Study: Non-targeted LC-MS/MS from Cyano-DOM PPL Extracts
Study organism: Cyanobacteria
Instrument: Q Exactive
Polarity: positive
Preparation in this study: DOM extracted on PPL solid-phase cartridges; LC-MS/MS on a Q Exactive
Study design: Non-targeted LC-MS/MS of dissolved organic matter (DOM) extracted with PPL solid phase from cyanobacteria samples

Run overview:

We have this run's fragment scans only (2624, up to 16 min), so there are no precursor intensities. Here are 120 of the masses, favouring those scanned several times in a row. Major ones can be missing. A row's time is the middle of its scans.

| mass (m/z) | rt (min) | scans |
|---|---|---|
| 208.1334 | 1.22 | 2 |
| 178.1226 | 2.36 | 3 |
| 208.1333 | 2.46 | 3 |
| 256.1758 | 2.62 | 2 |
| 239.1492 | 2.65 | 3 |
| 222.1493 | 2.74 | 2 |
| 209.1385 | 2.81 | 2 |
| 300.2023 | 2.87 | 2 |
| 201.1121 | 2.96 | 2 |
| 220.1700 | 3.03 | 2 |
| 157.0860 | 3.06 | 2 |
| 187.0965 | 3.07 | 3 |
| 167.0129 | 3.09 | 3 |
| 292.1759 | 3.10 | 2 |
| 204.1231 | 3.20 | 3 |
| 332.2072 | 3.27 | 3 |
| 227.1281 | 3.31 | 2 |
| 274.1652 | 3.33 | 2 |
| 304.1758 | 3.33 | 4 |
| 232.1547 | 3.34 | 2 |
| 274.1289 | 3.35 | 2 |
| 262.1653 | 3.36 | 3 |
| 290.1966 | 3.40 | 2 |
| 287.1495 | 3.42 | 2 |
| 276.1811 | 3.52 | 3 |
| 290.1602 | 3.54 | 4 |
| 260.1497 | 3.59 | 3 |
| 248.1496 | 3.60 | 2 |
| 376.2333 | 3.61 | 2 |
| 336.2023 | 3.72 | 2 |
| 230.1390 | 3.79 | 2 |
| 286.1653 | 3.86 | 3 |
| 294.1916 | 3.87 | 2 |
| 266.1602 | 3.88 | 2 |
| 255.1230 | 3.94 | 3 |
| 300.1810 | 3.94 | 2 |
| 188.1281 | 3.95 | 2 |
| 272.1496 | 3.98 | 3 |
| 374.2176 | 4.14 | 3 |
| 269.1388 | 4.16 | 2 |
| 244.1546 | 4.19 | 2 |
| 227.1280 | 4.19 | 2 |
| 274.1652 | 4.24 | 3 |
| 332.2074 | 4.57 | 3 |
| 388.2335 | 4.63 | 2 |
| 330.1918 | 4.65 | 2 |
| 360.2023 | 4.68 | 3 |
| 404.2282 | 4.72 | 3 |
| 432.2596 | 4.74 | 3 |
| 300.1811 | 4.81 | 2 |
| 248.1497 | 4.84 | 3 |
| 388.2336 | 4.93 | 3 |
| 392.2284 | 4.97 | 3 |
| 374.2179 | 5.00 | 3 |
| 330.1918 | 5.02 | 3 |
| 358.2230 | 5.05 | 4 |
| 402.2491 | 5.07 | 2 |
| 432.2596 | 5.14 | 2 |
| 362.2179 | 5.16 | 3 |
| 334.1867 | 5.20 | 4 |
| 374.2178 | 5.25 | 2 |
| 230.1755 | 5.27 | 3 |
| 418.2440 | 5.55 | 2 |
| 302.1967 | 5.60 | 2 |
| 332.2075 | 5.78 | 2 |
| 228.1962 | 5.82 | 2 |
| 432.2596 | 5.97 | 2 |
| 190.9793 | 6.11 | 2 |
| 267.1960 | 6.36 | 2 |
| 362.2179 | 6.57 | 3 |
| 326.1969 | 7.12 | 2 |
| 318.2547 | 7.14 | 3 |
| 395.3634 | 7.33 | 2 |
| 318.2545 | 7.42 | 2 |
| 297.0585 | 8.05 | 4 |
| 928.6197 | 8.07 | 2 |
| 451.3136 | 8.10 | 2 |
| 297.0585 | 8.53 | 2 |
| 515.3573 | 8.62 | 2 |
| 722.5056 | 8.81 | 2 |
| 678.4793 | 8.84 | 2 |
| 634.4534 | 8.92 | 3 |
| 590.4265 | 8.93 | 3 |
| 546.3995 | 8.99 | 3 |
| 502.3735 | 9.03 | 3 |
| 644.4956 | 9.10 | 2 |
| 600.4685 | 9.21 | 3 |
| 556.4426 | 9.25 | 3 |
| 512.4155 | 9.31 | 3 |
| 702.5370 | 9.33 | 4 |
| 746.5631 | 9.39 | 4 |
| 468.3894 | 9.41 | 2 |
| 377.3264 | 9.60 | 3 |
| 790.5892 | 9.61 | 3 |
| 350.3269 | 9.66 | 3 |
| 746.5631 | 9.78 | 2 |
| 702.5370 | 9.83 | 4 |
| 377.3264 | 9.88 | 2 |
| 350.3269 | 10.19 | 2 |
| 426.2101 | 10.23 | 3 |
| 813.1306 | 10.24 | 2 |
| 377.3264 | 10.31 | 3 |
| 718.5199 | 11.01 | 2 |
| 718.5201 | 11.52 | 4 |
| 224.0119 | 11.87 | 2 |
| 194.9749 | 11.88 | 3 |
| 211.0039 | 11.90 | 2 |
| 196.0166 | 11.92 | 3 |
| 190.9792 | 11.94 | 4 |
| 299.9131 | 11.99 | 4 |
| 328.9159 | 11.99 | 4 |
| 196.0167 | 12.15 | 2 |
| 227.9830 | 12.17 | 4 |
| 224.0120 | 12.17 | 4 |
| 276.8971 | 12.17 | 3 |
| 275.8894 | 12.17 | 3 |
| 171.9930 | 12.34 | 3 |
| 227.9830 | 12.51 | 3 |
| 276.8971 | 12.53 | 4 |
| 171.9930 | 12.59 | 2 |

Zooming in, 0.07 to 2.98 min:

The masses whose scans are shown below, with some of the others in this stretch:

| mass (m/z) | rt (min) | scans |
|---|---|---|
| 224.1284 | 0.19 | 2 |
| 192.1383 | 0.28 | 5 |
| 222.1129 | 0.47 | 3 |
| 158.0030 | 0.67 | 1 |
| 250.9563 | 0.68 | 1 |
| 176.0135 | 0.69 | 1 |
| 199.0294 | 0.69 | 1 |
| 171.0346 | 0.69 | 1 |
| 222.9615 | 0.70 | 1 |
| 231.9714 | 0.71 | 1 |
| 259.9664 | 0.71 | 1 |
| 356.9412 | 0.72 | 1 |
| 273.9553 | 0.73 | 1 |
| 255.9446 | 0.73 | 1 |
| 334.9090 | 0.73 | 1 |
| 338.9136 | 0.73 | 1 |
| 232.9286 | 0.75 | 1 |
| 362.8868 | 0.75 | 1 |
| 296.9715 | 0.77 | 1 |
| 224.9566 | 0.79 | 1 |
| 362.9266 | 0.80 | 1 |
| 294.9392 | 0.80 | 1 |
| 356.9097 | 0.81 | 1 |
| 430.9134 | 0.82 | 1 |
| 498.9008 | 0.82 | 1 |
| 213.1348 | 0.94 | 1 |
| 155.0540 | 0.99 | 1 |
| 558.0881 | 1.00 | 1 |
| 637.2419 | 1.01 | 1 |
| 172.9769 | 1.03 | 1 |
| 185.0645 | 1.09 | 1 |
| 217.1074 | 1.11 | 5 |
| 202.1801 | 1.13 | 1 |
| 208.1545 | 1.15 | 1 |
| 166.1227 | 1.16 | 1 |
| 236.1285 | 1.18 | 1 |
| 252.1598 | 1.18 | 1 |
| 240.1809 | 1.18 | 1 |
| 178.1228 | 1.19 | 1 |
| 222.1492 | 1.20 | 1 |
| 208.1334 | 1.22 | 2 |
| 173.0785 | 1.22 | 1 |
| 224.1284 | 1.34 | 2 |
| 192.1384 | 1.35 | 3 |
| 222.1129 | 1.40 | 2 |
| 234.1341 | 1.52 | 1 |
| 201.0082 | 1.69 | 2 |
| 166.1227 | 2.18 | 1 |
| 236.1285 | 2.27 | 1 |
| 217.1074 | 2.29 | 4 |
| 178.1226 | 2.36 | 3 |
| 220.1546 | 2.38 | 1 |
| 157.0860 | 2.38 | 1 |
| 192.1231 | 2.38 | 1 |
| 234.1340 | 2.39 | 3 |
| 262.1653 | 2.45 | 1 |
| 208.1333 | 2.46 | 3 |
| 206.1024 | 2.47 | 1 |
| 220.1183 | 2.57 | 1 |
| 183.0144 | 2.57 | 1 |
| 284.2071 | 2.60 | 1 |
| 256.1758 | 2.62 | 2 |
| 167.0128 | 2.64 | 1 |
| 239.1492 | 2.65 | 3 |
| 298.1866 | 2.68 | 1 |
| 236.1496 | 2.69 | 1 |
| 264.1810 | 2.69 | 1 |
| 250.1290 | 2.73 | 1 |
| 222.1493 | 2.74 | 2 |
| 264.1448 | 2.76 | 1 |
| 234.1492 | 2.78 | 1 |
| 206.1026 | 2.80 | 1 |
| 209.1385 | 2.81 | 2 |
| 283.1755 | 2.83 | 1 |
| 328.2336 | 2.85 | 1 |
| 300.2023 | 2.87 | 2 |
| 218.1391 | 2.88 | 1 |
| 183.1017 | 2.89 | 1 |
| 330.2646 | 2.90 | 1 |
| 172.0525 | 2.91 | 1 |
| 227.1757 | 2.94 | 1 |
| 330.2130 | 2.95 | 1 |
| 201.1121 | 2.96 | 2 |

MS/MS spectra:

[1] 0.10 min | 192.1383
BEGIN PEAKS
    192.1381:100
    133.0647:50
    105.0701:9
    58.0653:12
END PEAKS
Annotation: The ion is C12H18NO+.
Peaks:
m/z 58.0653 C3H8N+
m/z 105.0701 C8H9+
m/z 133.0647 C9H9O+
m/z 192.1381 C12H18NO+ precursor

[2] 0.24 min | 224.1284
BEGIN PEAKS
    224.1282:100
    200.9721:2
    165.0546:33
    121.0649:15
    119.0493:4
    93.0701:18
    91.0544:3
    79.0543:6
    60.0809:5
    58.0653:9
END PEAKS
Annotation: The ion is C12H18NO3+.
Peaks:
m/z 58.0653 C3H8N+
m/z 60.0809 C3H10N+
m/z 79.0543 C6H7+
m/z 91.0544 C7H7+
m/z 93.0701 C7H9+
m/z 119.0493 C8H7O+
m/z 121.0649 C8H9O+
m/z 165.0546 C9H9O3+
m/z 224.1282 C12H18NO3+ precursor
Possible structures for C12H18NO3 [M]+ (probability):
tyrosine betaine, C[N+](C)(C)C(Cc1ccc(O)cc1)C(=O)O: 0.10
C[N+](C)(C)CC(OC(=O)O)c1ccccc1 (in silico): 0.05
none of these: 0.85

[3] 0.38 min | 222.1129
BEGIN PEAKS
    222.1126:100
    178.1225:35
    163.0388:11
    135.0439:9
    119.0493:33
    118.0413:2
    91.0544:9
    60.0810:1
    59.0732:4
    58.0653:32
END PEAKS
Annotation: The ion is C12H16NO3+.
Peaks:
m/z 58.0653 C3H8N+
m/z 91.0544 C7H7+
m/z 119.0493 C8H7O+
m/z 135.0439 C8H7O2+
m/z 163.0388 C9H7O3+
m/z 178.1225 C11H16NO+
m/z 222.1126 C12H16NO3+ precursor
Possible structures for C12H16NO3 [M]+ (probability):
C[N+](C)(C)CC(=O)c1ccc(C(=O)O)cc1 (in silico): 0.09
C[N+](C)(C)C(C(=O)O)C(=O)c1ccccc1 (in silico): 0.07
none of these: 0.84

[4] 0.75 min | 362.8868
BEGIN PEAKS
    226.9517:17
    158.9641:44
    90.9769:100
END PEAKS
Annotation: Reads as inorganic or metal-containing ion. A better scan would help confirm this.

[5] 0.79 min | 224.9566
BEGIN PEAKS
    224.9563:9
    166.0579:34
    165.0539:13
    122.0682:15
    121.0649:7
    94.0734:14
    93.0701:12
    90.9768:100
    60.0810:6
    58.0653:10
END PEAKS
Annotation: Unknown.

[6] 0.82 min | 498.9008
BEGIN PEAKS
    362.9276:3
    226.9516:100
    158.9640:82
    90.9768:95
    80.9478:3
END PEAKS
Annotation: Reads as salt cluster ion.

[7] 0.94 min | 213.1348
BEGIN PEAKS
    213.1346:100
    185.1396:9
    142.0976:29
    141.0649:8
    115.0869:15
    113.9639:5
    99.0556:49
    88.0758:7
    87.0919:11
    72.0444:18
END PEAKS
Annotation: Likely formula C9H16N4O2 ([M+H]+, ion C9H17N4O2+).
Peaks:
m/z 72.0444 C3H6NO+
m/z 87.0919 C4H11N2+
m/z 88.0758 C4H10NO+
m/z 99.0556 C4H7N2O+
m/z 115.0869 C5H11N2O+
m/z 141.0649 C6H9N2O2+
m/z 142.0976 C6H12N3O+
m/z 185.1396 C8H17N4O+
m/z 213.1346 C9H17N4O2+ precursor
Possible structures for C9H16N4O2 [M+H]+ (probability):
CC(=O)N1CN2CN(C1)CN(C(C)=O)C2: 0.15
none of these: 0.85

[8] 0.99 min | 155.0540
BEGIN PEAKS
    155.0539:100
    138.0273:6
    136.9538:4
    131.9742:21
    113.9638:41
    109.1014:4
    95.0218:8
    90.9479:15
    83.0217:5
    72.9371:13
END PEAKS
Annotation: Reads as inorganic or metal-containing ion.

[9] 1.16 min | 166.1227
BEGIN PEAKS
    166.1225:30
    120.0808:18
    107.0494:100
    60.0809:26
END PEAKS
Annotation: The ion is C10H16NO+.
Peaks:
m/z 60.0809 C3H10N+
m/z 107.0494 C7H7O+
m/z 120.0808 C8H10N+
m/z 166.1225 C10H16NO+ precursor

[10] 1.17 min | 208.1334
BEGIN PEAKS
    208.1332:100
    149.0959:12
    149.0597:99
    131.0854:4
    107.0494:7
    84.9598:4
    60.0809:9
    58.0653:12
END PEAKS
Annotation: The ion is C12H18NO2+.
Peaks:
m/z 58.0653 C3H8N+
m/z 60.0809 C3H10N+
m/z 107.0494 C7H7O+
m/z 149.0597 C9H9O2+
m/z 149.0959 C10H13O+
m/z 208.1332 C12H18NO2+ precursor

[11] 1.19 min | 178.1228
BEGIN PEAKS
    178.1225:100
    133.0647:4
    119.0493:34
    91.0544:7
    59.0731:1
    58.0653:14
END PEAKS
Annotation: The ion is C11H16NO+. Class: Benzene and substituted derivatives.
Peaks:
m/z 58.0653 C3H8N+
m/z 91.0544 C7H7+
m/z 119.0493 C8H7O+
m/z 133.0647 C9H9O+
m/z 178.1225 C11H16NO+ precursor
Possible structures for C11H16NO [M]+ (probability):
(3-formylphenyl)methyl-trimethylazanium, C[N+](C)(C)Cc1cccc(C=O)c1: 0.09
(2-formylphenyl)methyl-trimethylazanium, C[N+](C)(C)Cc1ccccc1C=O: 0.09
trimethyl(phenacyl)azanium, C[N+](C)(C)CC(=O)c1ccccc1: 0.09
(4-formylphenyl)methyl-trimethylazanium, C[N+](C)(C)Cc1ccc(C=O)cc1: 0.04
none of these: 0.69

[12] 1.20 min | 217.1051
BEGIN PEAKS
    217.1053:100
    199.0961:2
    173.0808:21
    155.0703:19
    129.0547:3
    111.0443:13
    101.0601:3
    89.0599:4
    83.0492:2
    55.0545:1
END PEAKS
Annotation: Best ion formula, uncertain: C9H14N4NaO+. The call may need more than this one scan.

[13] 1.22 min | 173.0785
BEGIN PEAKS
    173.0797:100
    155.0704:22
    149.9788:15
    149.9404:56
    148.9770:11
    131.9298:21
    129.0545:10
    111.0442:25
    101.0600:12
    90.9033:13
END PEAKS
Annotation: Best ion formula, uncertain: C6H14NaO4+. The call may need more than this one scan.

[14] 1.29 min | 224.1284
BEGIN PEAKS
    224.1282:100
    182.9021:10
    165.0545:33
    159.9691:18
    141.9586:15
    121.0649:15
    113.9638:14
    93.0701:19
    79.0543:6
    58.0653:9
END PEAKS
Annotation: The ion is C12H18NO3+.
Peaks:
m/z 58.0653 C3H8N+
m/z 79.0543 C6H7+
m/z 93.0701 C7H9+
m/z 121.0649 C8H9O+
m/z 165.0545 C9H9O3+
m/z 224.1282 C12H18NO3+ precursor

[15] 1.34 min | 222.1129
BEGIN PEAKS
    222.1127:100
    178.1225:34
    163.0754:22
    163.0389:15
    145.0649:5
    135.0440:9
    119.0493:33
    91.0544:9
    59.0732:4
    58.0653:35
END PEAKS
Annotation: The ion is C12H16NO3+.
Peaks:
m/z 58.0653 C3H8N+
m/z 91.0544 C7H7+
m/z 119.0493 C8H7O+
m/z 135.0440 C8H7O2+
m/z 145.0649 C10H9O+
m/z 163.0389 C9H7O3+
m/z 163.0754 C10H11O2+
m/z 178.1225 C11H16NO+
m/z 222.1127 C12H16NO3+ precursor
Possible structures for C12H16NO3 [M]+ (probability):
C[N+](C)(C)CC(=O)c1ccc(C(=O)O)cc1 (in silico): 0.09
C[N+](C)(C)C(C(=O)O)C(=O)c1ccccc1 (in silico): 0.07
none of these: 0.84

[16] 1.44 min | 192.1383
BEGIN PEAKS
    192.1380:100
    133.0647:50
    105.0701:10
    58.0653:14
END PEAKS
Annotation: The ion is C12H18NO+.
Peaks:
m/z 58.0653 C3H8N+
m/z 105.0701 C8H9+
m/z 133.0647 C9H9O+
m/z 192.1380 C12H18NO+ precursor

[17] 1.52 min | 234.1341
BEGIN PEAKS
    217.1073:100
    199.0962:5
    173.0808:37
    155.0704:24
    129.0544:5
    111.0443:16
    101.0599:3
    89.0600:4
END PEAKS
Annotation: The ion is C10H20NO5+.
Peaks:
m/z 111.0443 C6H7O2+
m/z 129.0544 C6H9O3+
m/z 155.0704 C8H11O3+
m/z 173.0808 C8H13O4+
m/z 199.0962 C10H15O4+
m/z 217.1073 C10H17O5+

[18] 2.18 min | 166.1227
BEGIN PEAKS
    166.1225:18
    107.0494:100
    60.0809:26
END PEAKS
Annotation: The ion is C10H16NO+.
Peaks:
m/z 60.0809 C3H10N+
m/z 107.0494 C7H7O+
m/z 166.1225 C10H16NO+ precursor

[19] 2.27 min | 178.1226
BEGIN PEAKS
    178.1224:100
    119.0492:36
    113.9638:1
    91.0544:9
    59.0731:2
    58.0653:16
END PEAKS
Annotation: The ion is C11H16NO+. Class: Benzene and substituted derivatives.
Peaks:
m/z 58.0653 C3H8N+
m/z 91.0544 C7H7+
m/z 119.0492 C8H7O+
m/z 178.1224 C11H16NO+ precursor
Possible structures for C11H16NO [M]+ (probability):
(3-formylphenyl)methyl-trimethylazanium, C[N+](C)(C)Cc1cccc(C=O)c1: 0.16
(2-formylphenyl)methyl-trimethylazanium, C[N+](C)(C)Cc1ccccc1C=O: 0.16
trimethyl(phenacyl)azanium, C[N+](C)(C)CC(=O)c1ccccc1: 0.16
(4-formylphenyl)methyl-trimethylazanium, C[N+](C)(C)Cc1ccc(C=O)cc1: 0.04
none of these: 0.48

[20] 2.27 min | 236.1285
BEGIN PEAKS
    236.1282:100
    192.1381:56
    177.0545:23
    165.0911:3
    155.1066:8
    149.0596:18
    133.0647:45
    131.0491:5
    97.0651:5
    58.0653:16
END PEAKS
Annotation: The ion is C13H18NO3+.
Peaks:
m/z 58.0653 C3H8N+
m/z 97.0651 C6H9O+
m/z 131.0491 C9H7O+
m/z 133.0647 C9H9O+
m/z 149.0596 C9H9O2+
m/z 155.1066 C9H15O2+
m/z 165.0911 C10H13O2+
m/z 177.0545 C10H9O3+
m/z 192.1381 C12H18NO+
m/z 236.1282 C13H18NO3+ precursor

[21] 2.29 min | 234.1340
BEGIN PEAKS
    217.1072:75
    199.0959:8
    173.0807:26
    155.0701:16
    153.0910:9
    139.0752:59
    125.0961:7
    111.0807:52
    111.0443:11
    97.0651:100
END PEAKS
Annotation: The ion is C10H20NO5+.
Peaks:
m/z 97.0651 C6H9O+
m/z 111.0443 C6H7O2+
m/z 111.0807 C7H11O+
m/z 125.0961 C8H13O+
m/z 139.0752 C8H11O2+
m/z 153.0910 C9H13O2+
m/z 155.0701 C8H11O3+
m/z 173.0807 C8H13O4+
m/z 199.0959 C10H15O4+
m/z 217.1072 C10H17O5+

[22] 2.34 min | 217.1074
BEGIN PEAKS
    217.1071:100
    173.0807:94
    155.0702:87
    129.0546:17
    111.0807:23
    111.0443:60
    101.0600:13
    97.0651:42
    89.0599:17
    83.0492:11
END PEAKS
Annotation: The ion is C10H17O5+.
Peaks:
m/z 83.0492 C5H7O+
m/z 89.0599 C4H9O2+
m/z 97.0651 C6H9O+
m/z 101.0600 C5H9O2+
m/z 111.0443 C6H7O2+
m/z 111.0807 C7H11O+
m/z 129.0546 C6H9O3+
m/z 155.0702 C8H11O3+
m/z 173.0807 C8H13O4+
m/z 217.1071 C10H17O5+ precursor

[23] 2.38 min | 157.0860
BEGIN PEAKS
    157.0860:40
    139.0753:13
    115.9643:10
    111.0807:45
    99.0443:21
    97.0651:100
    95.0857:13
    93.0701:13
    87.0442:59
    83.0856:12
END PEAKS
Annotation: The ion is C8H13O3+.
Peaks:
m/z 83.0856 C6H11+
m/z 87.0442 C4H7O2+
m/z 93.0701 C7H9+
m/z 95.0857 C7H11+
m/z 97.0651 C6H9O+
m/z 99.0443 C5H7O2+
m/z 111.0807 C7H11O+
m/z 139.0753 C8H11O2+
m/z 157.0860 C8H13O3+ precursor

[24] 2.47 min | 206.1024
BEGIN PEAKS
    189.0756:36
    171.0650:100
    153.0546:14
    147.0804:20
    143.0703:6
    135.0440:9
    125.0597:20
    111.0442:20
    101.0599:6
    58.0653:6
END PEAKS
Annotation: Likely formula C8H12O5 ([M+NH4]+, ion C8H16NO5+).
Peaks:
m/z 101.0599 C5H9O2+
m/z 111.0442 C6H7O2+
m/z 125.0597 C7H9O2+
m/z 135.0440 C8H7O2+
m/z 143.0703 C7H11O3+
m/z 153.0546 C8H9O3+
m/z 171.0650 C8H11O4+
m/z 189.0756 C8H13O5+

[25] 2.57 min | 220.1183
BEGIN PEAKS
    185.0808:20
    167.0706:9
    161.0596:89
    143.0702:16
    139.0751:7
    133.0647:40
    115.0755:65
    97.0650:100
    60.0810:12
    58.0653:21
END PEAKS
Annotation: The ion is C9H18NO5+.
Peaks:
m/z 97.0650 C6H9O+
m/z 115.0755 C6H11O2+
m/z 139.0751 C8H11O2+
m/z 143.0702 C7H11O3+
m/z 167.0706 C9H11O3+
m/z 185.0808 C9H13O4+

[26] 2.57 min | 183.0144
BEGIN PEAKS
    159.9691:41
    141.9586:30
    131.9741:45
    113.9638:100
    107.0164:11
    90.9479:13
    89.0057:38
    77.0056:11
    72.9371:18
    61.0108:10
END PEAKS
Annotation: Reads as inorganic or metal-containing ion.

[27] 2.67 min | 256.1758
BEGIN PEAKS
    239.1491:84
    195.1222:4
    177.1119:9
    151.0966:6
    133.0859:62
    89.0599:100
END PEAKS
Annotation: Best structure, with high confidence: pentaethylene glycol, OCCOCCOCCOCCOCCO (C10H22O6, [M+NH4]+). Class: Organooxygen compounds.
Peaks:
m/z 89.0599 C4H9O2+
m/z 151.0966 C6H15O4+
m/z 177.1119 C8H17O4+
m/z 239.1491 C10H23O6+
Possible structures for C10H22O6 [M+NH4]+ (probability):
pentaethylene glycol, OCCOCCOCCOCCOCCO: 0.91
none of these: 0.09

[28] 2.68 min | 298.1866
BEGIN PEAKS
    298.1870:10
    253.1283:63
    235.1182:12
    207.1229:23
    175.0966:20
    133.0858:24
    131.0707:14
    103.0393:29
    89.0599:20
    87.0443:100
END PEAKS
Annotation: Likely formula C12H24O7 ([M+NH4]+, ion C12H28NO7+).
Peaks:
m/z 87.0443 C4H7O2+
m/z 89.0599 C4H9O2+
m/z 103.0393 C4H7O3+
m/z 131.0707 C6H11O3+
m/z 207.1229 C9H19O5+
m/z 235.1182 C10H19O6+
m/z 253.1283 C10H21O7+
m/z 298.1870 C12H28NO7+ precursor
Possible structures for C12H24O7 [M+NH4]+ (probability):
CCOC(=O)COCCOCCOCCOCCO: 0.48
none of these: 0.52

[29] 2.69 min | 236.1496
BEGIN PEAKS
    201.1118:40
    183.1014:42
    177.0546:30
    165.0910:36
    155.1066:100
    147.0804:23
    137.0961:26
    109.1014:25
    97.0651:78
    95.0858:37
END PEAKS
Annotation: Likely formula C10H18O5 ([M+NH4]+, ion C10H22NO5+).
Peaks:
m/z 95.0858 C7H11+
m/z 97.0651 C6H9O+
m/z 109.1014 C8H13+
m/z 137.0961 C9H13O+
m/z 147.0804 C10H11O+
m/z 155.1066 C9H15O2+
m/z 165.0910 C10H13O2+
m/z 183.1014 C10H15O3+
m/z 201.1118 C10H17O4+

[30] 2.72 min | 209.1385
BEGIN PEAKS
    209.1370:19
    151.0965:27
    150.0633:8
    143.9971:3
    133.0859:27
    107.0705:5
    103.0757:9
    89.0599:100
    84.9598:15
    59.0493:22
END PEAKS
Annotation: Likely formula C9H20O5 ([M+H]+, ion C9H21O5+). Class: Organooxygen compounds.
Peaks:
m/z 59.0493 C3H7O+
m/z 89.0599 C4H9O2+
m/z 103.0757 C5H11O2+
m/z 107.0705 C4H11O3+
m/z 151.0965 C6H15O4+
m/z 209.1370 C9H21O5+ precursor
Possible structures for C9H20O5 [M+H]+ (probability):
2-[2-[2-(2-hydroxyethoxy)ethoxy]ethoxy]propan-1-ol, CC(CO)OCCOCCOCCO (in silico): 0.16
COCCOCCOCCOCCO: 0.06
none of these: 0.78

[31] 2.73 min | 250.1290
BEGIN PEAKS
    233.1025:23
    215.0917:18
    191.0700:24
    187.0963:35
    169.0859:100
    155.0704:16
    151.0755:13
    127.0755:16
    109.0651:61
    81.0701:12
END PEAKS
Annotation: Likely formula C10H16O6 ([M+NH4]+, ion C10H20NO6+).
Peaks:
m/z 81.0701 C6H9+
m/z 109.0651 C7H9O+
m/z 127.0755 C7H11O2+
m/z 151.0755 C9H11O2+
m/z 155.0704 C8H11O3+
m/z 169.0859 C9H13O3+
m/z 187.0963 C9H15O4+
m/z 215.0917 C10H15O5+
m/z 233.1025 C10H17O6+

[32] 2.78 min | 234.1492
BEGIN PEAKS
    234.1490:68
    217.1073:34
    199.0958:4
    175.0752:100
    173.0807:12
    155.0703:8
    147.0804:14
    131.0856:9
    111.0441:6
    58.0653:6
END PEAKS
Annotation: Best ion formula, uncertain: C14H20NO2+.
Peaks:
m/z 58.0653 C3H8N+
m/z 111.0441 C6H7O2+
m/z 131.0856 C10H11+
m/z 147.0804 C10H11O+
m/z 175.0752 C11H11O2+
m/z 234.1490 C14H20NO2+ precursor

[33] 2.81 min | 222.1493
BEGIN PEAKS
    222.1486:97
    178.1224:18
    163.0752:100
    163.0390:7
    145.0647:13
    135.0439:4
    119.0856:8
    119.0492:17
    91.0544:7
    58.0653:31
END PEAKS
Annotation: The ion is C13H20NO2+.
Peaks:
m/z 58.0653 C3H8N+
m/z 91.0544 C7H7+
m/z 119.0492 C8H7O+
m/z 119.0856 C9H11+
m/z 145.0647 C10H9O+
m/z 163.0752 C10H11O2+
m/z 178.1224 C11H16NO+
m/z 222.1486 C13H20NO2+ precursor

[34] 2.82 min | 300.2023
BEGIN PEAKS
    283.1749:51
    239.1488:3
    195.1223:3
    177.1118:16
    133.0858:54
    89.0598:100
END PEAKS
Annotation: Best structure, with high confidence: Hexaethylene glycol, OCCOCCOCCOCCOCCOCCO (C12H26O7, [M+NH4]+). Class: Organooxygen compounds.
Peaks:
m/z 89.0598 C4H9O2+
m/z 283.1749 C12H27O7+
Possible structures for C12H26O7 [M+NH4]+ (probability):
Hexaethylene glycol, OCCOCCOCCOCCOCCOCCO: 0.95
none of these: 0.05

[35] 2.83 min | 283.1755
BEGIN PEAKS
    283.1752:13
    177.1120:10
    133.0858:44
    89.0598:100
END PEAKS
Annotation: Elutes with scan 34, and the two masses fit one molecule, C12H26O7, as [M+NH4]+ there and [M+H]+ here. Neutral formula C12H26O7 ([M+H]+); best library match Hexaethylene glycol, SMILES C(COCCOCCOCCO)OCCOCCO.
Peaks:
m/z 89.0598 C4H9O2+
m/z 177.1120 C8H17O4+
m/z 283.1752 C12H27O7+ precursor

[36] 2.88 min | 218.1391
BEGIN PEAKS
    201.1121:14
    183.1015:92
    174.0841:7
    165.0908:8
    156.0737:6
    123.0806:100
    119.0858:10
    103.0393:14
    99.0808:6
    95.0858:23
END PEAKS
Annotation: Likely formula C10H16O4 ([M+NH4]+, ion C10H20NO4+).
Peaks:
m/z 95.0858 C7H11+
m/z 99.0808 C6H11O+
m/z 103.0393 C4H7O3+
m/z 119.0858 C9H11+
m/z 123.0806 C8H11O+
m/z 165.0908 C10H13O2+
m/z 183.1015 C10H15O3+
m/z 201.1121 C10H17O4+

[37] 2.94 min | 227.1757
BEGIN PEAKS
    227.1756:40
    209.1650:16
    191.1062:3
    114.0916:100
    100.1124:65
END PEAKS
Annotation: The ion is C12H23N2O2+.
Peaks:
m/z 100.1124 C6H14N+
m/z 114.0916 C6H12NO+
m/z 209.1650 C12H21N2O+
m/z 227.1756 C12H23N2O2+ precursor

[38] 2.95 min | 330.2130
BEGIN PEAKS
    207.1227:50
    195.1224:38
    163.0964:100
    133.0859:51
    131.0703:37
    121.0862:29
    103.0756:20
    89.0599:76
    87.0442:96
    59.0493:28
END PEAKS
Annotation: Likely formula C13H28O8 ([M+NH4]+, ion C13H32NO8+).
Peaks:
m/z 59.0493 C3H7O+
m/z 87.0442 C4H7O2+
m/z 89.0599 C4H9O2+
m/z 103.0756 C5H11O2+
m/z 121.0862 C5H13O3+
m/z 131.0703 C6H11O3+
m/z 163.0964 C7H15O4+
m/z 195.1224 C8H19O5+
Possible structures for C13H28O8 [M+NH4]+ (probability):
OCCOCCOCCOCCOCCOCC(O)CO: 0.06
COC(O)COCCOCCOCCOCCOCCO: 0.05
none of these: 0.89

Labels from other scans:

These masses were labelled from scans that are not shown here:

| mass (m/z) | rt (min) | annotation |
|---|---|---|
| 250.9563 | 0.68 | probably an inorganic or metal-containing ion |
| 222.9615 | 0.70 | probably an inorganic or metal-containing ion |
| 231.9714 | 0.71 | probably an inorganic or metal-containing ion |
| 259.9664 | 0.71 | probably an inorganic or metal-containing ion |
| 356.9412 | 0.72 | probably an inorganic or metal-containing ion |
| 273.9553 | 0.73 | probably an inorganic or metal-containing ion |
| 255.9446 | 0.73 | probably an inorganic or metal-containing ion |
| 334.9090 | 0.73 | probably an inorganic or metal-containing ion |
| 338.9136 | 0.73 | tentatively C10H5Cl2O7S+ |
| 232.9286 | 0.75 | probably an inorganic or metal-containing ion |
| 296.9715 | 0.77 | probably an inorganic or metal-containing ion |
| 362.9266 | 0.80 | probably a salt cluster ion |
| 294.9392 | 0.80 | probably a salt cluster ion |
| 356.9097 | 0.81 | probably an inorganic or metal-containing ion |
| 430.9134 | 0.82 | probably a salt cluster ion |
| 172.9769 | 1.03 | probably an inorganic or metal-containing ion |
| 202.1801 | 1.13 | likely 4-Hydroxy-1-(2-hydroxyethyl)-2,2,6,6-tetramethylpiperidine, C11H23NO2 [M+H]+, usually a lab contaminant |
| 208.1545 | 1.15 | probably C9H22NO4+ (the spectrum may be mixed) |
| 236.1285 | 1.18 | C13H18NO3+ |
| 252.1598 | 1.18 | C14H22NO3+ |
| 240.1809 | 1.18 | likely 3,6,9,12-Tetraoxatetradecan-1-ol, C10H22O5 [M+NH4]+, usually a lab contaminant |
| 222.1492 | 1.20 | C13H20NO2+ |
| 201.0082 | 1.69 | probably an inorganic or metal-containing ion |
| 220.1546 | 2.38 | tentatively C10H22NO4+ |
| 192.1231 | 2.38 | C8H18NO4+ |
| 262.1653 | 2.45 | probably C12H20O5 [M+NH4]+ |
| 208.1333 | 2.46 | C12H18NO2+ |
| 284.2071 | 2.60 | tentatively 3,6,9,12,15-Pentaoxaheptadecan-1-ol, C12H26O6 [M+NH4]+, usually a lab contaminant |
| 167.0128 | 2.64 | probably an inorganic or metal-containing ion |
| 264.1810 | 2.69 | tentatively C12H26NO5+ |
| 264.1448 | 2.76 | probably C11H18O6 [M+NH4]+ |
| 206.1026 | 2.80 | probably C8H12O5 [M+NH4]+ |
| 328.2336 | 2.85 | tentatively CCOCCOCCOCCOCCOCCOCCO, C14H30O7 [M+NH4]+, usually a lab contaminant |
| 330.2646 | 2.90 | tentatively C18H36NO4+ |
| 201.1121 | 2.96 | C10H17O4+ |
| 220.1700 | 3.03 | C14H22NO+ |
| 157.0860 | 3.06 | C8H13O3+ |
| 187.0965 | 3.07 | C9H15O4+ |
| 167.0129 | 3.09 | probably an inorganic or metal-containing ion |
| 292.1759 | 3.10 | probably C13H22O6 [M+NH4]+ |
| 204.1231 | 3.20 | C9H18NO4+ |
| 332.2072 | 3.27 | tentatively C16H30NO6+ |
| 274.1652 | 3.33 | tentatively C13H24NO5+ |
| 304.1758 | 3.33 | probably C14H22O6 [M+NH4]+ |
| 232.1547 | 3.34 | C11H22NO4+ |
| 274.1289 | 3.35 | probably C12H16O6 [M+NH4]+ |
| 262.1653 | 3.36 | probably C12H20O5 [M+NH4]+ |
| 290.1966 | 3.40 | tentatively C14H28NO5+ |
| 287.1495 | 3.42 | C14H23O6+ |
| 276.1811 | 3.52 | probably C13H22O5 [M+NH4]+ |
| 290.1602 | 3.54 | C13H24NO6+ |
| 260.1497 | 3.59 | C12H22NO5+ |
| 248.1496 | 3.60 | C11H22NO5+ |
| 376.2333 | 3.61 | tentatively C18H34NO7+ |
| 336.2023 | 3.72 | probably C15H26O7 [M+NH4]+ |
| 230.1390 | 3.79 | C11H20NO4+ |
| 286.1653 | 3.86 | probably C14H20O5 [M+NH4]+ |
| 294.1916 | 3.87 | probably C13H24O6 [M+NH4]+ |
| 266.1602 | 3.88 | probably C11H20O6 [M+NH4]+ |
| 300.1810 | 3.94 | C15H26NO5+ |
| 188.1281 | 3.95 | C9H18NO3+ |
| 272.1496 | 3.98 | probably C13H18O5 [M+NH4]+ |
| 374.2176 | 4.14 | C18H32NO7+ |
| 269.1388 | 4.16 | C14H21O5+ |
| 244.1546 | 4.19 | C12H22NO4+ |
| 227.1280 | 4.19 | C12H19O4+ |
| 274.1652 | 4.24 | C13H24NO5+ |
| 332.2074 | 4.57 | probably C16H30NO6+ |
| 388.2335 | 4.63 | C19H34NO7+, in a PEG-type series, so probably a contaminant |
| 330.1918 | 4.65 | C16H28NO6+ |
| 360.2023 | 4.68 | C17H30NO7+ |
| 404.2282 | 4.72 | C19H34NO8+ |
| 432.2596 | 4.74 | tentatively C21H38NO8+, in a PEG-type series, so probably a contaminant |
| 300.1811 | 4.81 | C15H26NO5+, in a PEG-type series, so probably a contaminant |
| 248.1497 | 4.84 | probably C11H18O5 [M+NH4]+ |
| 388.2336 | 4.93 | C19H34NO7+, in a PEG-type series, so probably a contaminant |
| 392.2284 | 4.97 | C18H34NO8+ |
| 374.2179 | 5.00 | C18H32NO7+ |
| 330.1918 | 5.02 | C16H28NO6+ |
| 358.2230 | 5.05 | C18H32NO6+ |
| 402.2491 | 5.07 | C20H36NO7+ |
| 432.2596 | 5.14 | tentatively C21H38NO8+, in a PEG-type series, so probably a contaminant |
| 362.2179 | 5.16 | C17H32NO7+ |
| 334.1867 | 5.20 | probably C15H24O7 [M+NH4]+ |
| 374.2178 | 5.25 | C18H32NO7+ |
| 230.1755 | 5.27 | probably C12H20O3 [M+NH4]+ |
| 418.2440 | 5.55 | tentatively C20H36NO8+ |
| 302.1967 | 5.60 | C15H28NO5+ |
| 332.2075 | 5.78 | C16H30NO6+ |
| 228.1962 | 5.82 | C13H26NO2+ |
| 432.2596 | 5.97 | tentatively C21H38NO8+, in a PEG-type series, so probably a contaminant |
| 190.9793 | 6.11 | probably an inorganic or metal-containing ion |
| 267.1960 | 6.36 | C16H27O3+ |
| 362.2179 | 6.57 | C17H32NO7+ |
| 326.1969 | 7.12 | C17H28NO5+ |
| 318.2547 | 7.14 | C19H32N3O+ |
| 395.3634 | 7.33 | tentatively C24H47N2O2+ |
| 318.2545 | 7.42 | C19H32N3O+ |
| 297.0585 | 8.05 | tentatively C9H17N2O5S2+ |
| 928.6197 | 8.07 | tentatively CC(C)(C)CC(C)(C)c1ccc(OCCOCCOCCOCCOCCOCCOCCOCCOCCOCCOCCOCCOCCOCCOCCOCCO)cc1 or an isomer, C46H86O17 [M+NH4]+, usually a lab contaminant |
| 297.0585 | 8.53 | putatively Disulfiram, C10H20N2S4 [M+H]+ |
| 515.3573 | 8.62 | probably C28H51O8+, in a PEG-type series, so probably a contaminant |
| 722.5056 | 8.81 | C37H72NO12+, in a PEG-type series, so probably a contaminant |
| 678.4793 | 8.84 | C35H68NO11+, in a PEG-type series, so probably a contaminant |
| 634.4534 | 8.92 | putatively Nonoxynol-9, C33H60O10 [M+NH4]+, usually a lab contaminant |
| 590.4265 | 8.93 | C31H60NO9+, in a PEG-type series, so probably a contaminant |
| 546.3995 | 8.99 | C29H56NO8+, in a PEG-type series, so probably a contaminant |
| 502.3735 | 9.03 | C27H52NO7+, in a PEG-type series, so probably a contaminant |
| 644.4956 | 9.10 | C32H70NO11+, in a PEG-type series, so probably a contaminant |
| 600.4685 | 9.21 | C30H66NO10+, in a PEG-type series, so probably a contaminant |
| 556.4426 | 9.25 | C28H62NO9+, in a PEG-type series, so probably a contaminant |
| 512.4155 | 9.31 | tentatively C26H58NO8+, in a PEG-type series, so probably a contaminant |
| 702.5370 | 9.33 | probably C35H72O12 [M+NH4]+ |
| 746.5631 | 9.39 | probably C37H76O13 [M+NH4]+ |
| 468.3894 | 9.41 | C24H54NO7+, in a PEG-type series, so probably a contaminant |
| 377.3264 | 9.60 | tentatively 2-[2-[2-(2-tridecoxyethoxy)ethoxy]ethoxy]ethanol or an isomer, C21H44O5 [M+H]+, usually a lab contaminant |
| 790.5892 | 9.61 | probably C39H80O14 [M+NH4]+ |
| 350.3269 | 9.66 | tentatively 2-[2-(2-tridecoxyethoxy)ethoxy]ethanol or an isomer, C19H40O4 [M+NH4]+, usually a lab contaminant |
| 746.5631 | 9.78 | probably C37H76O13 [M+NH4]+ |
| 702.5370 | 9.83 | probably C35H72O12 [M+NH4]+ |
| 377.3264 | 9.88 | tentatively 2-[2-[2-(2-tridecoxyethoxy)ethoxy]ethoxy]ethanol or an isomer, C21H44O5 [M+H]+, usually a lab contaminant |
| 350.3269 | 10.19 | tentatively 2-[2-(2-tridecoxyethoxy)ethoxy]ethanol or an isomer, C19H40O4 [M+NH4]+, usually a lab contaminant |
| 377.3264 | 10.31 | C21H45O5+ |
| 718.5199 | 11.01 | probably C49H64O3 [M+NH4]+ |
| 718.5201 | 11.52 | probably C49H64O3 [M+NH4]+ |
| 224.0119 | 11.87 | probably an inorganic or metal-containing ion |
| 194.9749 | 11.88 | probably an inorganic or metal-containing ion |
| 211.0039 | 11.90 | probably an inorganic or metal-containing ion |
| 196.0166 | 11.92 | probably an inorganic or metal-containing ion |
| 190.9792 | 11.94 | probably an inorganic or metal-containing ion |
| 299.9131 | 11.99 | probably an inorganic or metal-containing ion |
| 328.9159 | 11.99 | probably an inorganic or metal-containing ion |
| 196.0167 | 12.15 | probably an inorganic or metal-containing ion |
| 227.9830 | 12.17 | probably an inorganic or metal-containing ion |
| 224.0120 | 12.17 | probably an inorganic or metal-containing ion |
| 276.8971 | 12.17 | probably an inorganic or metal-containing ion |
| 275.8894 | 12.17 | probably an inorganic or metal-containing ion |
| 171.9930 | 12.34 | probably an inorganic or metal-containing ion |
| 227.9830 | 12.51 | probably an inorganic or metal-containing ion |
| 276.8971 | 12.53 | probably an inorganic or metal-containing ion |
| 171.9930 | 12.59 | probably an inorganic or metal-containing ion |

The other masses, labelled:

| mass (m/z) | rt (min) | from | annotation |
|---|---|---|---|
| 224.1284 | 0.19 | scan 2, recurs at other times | C12H18NO3+ (perhaps background, or a peak's tail) |
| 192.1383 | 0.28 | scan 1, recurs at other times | C12H18NO+ (perhaps background, or a peak's tail) |
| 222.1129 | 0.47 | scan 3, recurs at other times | C12H16NO3+ (perhaps background, or a peak's tail) |
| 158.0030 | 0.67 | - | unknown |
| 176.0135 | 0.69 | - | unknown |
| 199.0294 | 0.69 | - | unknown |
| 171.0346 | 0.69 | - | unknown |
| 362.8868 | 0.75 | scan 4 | probably an inorganic or metal-containing ion |
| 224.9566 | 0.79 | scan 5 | unknown |
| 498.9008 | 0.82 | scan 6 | probably a salt cluster ion |
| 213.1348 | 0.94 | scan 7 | probably C9H16N4O2 [M+H]+ |
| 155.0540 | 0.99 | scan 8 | probably an inorganic or metal-containing ion |
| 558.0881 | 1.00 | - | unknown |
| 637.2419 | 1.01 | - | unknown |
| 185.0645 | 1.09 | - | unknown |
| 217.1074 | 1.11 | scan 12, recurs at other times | tentatively C9H14N4NaO+ (perhaps background, or a peak's tail) |
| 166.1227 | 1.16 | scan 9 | C10H16NO+ |
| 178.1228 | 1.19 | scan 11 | C11H16NO+ |
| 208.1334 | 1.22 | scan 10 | C12H18NO2+ |
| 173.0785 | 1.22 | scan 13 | tentatively C6H14NaO4+ |
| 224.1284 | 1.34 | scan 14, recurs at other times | C12H18NO3+ (perhaps background, or a peak's tail) |
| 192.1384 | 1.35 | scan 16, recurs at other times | C12H18NO+ (perhaps background, or a peak's tail) |
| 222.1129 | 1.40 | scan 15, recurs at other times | C12H16NO3+ (perhaps background, or a peak's tail) |
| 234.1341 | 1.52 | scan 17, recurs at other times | C10H20NO5+ (perhaps background, or a peak's tail) |
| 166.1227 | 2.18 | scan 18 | C10H16NO+ |
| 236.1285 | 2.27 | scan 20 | C13H18NO3+ |
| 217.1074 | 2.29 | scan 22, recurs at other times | C10H17O5+ (perhaps background, or a peak's tail) |
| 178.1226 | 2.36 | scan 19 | C11H16NO+ |
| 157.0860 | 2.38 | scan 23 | C8H13O3+ |
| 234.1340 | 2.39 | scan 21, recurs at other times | C10H20NO5+ (perhaps background, or a peak's tail) |
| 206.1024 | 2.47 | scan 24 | probably C8H12O5 [M+NH4]+ |
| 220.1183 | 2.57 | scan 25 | C9H18NO5+ |
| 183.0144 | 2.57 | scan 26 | probably an inorganic or metal-containing ion |
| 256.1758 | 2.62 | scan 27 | pentaethylene glycol, C10H22O6 [M+NH4]+, usually a lab contaminant |
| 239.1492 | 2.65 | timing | probably [M+H]+ of the molecule that gives 256.1758 (pentaethylene glycol), usually a lab contaminant |
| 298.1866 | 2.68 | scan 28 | probably C12H24O7 [M+NH4]+ |
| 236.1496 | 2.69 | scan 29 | probably C10H18O5 [M+NH4]+ |
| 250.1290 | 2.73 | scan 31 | probably C10H16O6 [M+NH4]+ |
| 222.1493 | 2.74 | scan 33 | C13H20NO2+ |
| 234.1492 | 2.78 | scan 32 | tentatively C14H20NO2+ |
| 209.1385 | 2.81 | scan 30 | probably C9H20O5 [M+H]+ |
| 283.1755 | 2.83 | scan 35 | putatively Hexaethylene glycol, C12H26O7 [M+H]+, usually a lab contaminant |
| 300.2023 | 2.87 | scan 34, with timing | probably [M+NH4]+ of the molecule that gives 283.1755 (putatively Hexaethylene glycol), usually a lab contaminant |
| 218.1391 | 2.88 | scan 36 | probably C10H16O4 [M+NH4]+ |
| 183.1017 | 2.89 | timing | probably [M+H-H2O]+ of the molecule that gives 218.1391 (C10H16O4) |
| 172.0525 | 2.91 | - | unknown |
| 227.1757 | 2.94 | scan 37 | C12H23N2O2+ |
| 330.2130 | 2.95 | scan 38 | probably C13H28O8 [M+NH4]+ |
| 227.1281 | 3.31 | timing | probably [M+H-H2O]+ of the molecule that gives 262.1653 (C12H20O5) |
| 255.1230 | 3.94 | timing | probably [M+H]+ of the molecule that gives 272.1496 (C13H18O5) |
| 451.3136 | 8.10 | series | likely an ethoxylated polymer, in a series with steps of C2H4O |
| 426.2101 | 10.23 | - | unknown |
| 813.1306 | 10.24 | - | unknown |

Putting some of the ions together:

- At 2.62 min, 2 masses probably come from one molecule, pentaethylene glycol (C10H22O6), usually a lab contaminant: 256.1758 [M+NH4]+ and 239.1492 [M+H]+.
- At 2.83 min, 2 masses probably come from one molecule, putatively Hexaethylene glycol (C12H26O7), usually a lab contaminant: 283.1755 [M+H]+ and 300.2023 [M+NH4]+.
- At 2.88 min, 2 masses probably come from one molecule, C10H16O4: 218.1391 [M+NH4]+ and 183.1017 [M+H-H2O]+.
- At 3.36 min, 2 masses probably come from one molecule, C12H20O5: 262.1653 [M+NH4]+ and 227.1281 [M+H-H2O]+.
- At 3.98 min, 2 masses probably come from one molecule, C13H18O5: 272.1496 [M+NH4]+ and 255.1230 [M+H]+.